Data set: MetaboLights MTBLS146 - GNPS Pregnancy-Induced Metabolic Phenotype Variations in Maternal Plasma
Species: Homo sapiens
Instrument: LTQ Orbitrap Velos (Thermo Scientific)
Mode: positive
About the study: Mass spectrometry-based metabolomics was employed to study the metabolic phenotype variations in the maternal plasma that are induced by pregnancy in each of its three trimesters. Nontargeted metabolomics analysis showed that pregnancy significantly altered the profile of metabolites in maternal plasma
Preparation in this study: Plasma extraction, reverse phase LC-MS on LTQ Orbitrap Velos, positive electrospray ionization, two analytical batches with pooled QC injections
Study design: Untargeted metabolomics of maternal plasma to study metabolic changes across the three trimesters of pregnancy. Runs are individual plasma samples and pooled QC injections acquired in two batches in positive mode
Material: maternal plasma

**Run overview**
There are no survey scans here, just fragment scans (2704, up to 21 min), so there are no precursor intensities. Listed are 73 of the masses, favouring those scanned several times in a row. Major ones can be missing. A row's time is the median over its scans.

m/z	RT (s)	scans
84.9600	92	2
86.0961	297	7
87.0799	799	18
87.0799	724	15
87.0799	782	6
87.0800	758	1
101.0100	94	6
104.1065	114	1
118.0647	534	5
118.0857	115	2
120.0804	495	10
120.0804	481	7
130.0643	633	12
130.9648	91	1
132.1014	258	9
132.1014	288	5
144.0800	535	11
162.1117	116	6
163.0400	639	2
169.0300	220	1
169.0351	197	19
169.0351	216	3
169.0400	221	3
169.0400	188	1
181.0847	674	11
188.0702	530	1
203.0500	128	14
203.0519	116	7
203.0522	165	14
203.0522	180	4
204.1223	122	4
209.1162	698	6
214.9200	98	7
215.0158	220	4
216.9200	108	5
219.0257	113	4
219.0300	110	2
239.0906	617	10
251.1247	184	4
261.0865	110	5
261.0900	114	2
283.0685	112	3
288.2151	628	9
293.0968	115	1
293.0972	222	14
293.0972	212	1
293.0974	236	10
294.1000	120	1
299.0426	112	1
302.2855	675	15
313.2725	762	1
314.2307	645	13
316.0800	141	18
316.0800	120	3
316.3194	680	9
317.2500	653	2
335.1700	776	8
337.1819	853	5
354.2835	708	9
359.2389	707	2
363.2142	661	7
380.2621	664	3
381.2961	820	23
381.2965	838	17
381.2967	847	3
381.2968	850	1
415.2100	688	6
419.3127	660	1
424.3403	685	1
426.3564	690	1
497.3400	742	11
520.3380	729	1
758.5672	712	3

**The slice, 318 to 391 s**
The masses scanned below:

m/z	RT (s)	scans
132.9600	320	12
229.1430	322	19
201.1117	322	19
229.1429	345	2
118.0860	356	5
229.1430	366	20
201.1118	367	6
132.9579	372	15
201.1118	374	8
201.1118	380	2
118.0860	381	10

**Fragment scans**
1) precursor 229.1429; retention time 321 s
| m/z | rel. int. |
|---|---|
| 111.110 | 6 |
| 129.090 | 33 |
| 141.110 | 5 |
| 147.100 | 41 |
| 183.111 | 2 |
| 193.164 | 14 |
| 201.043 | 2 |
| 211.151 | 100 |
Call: Best ion formula, uncertain: C12H21O4+. This scan alone may not settle the call. Much of the strong signal is not assigned to this ion.

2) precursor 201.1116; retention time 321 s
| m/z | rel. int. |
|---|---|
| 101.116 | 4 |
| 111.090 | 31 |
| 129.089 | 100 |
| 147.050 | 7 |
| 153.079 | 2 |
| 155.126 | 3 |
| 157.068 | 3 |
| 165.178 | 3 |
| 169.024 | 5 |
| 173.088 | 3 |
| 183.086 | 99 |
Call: Best ion formula, uncertain: C10H17O4+. This scan alone may not settle the call. Much of the strong signal is not assigned to this ion.

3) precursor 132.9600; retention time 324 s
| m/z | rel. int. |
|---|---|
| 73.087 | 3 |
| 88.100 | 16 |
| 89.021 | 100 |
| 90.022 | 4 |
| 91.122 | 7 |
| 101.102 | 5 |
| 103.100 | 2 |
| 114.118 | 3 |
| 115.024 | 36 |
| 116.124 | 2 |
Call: Reads as inorganic or metal-containing ion. This scan alone may not settle the call. Confidence 0.78.

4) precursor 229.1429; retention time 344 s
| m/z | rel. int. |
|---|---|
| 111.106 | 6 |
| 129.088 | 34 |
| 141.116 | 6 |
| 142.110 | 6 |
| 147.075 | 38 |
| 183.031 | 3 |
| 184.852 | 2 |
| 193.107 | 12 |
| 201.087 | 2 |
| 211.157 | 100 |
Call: Best ion formula, uncertain: C12H21O4+. This scan alone may not settle the call. Much of the strong signal is not assigned to this ion.

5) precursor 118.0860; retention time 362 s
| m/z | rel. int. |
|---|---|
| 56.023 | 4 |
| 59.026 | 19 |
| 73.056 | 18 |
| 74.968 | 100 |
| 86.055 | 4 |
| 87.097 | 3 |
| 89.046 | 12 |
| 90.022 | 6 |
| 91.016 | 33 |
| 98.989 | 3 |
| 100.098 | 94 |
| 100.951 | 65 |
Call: Ion formula C5H12NO2+; adduct and structure open. This scan alone may not settle the call. Much of the strong signal is not assigned to this ion.

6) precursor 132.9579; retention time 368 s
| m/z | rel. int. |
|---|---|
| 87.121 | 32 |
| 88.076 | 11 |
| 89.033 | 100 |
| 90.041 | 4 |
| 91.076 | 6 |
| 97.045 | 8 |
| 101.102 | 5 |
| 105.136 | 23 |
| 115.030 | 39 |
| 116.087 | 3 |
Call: Reads as inorganic or metal-containing ion. This scan alone may not settle the call. Confidence 0.69.

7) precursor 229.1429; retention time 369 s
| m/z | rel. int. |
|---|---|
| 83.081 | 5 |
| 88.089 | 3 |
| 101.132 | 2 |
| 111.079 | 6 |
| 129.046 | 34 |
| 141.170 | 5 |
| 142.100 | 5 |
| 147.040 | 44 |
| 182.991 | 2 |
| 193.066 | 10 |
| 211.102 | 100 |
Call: Best ion formula, uncertain: C12H21O4+. This scan alone may not settle the call. Much of the strong signal is not assigned to this ion.

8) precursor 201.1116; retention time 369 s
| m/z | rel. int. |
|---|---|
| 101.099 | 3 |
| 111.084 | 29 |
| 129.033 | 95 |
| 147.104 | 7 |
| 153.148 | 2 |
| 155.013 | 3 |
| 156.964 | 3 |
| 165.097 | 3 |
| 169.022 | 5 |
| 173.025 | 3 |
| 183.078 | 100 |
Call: Best ion formula, uncertain: C10H17O4+. This scan alone may not settle the call. Much of the strong signal is not assigned to this ion.

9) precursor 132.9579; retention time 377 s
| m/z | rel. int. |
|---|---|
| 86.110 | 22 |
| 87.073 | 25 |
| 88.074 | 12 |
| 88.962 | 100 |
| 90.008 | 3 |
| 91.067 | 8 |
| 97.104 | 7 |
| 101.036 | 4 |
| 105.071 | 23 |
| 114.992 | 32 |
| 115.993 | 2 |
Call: Reads as inorganic or metal-containing ion. This scan alone may not settle the call. Confidence 0.78.

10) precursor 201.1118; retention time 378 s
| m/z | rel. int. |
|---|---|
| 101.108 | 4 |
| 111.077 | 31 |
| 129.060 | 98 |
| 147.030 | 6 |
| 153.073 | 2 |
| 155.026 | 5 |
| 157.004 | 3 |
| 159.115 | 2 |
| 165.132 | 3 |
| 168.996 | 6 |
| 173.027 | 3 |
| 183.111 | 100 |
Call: Best ion formula, uncertain: C10H17O4+. This scan alone may not settle the call. Much of the strong signal is not assigned to this ion.

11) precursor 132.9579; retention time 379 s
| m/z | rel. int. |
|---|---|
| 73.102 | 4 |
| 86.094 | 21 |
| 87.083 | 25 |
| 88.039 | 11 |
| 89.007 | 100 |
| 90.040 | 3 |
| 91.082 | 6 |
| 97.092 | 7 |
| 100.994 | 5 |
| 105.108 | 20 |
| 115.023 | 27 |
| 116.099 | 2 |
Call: Reads as inorganic or metal-containing ion. This scan alone may not settle the call. Confidence 0.71.

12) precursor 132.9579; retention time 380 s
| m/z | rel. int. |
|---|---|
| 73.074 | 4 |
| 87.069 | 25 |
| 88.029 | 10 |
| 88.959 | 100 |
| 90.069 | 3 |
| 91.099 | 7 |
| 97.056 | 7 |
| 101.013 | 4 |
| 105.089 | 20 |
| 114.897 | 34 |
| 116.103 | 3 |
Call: Reads as inorganic or metal-containing ion. This scan alone may not settle the call. Confidence 0.70.

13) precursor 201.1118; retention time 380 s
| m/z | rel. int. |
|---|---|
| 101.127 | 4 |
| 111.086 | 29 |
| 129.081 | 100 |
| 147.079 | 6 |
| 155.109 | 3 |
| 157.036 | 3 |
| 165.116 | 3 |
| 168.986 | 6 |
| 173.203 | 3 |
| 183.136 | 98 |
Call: Best ion formula, uncertain: C10H17O4+. This scan alone may not settle the call. Much of the strong signal is not assigned to this ion.

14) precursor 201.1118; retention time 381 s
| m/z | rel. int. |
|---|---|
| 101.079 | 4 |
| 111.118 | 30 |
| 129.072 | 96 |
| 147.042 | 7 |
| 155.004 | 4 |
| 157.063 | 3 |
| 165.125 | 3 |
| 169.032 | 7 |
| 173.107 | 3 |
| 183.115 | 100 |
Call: Best ion formula, uncertain: C10H17O4+. This scan alone may not settle the call. Much of the strong signal is not assigned to this ion.

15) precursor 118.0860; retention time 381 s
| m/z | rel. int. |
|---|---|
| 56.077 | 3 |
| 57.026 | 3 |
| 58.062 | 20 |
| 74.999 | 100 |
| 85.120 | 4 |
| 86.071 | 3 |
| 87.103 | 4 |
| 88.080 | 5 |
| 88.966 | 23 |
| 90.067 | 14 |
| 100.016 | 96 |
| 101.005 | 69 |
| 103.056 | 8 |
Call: Best ion formula, uncertain: C5H12NO2+. This scan alone may not settle the call. Much of the strong signal is not assigned to this ion.

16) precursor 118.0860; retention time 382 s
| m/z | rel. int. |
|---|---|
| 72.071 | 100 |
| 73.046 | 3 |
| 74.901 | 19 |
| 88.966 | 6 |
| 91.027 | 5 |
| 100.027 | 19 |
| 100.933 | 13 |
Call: Best ion formula, uncertain: C5H12NO2+. Much of the strong signal is not assigned to this ion.

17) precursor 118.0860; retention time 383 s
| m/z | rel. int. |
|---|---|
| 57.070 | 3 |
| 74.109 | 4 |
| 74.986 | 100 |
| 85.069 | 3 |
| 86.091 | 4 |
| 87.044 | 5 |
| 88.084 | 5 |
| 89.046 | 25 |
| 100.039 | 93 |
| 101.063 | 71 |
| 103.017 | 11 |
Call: Ion formula C5H12NO2+; adduct and structure open. Much of the strong signal is not assigned to this ion.

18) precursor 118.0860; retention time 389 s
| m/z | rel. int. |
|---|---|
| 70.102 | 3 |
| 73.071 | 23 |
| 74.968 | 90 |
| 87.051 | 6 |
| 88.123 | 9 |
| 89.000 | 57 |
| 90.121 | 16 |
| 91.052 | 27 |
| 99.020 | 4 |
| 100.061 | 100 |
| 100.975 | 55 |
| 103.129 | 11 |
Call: Best ion formula, uncertain: C5H12NO2+. Much of the strong signal is not assigned to this ion.

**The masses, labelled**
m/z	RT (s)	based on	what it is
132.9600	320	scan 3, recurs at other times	probably an inorganic or metal-containing ion (perhaps background, or a peak's tail)
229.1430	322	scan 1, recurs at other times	tentatively C12H21O4+ (the spectrum may be mixed) (perhaps background, or a peak's tail)
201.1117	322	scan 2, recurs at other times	tentatively C10H17O4+ (the spectrum may be mixed) (perhaps background, or a peak's tail)
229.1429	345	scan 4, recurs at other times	tentatively C12H21O4+ (the spectrum may be mixed) (perhaps background, or a peak's tail)
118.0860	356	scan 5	probably C5H12NO2+ (the spectrum may be mixed)
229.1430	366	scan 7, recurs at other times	tentatively C12H21O4+ (the spectrum may be mixed) (perhaps background, or a peak's tail)
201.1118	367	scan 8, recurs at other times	tentatively C10H17O4+ (the spectrum may be mixed) (perhaps background, or a peak's tail)
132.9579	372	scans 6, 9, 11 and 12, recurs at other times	probably an inorganic or metal-containing ion (perhaps background, or a peak's tail)
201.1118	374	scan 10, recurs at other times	tentatively C10H17O4+ (the spectrum may be mixed) (perhaps background, or a peak's tail)
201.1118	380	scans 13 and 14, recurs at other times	tentatively C10H17O4+ (the spectrum may be mixed) (perhaps background, or a peak's tail)
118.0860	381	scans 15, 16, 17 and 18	tentatively C5H12NO2+ (the spectrum may be mixed)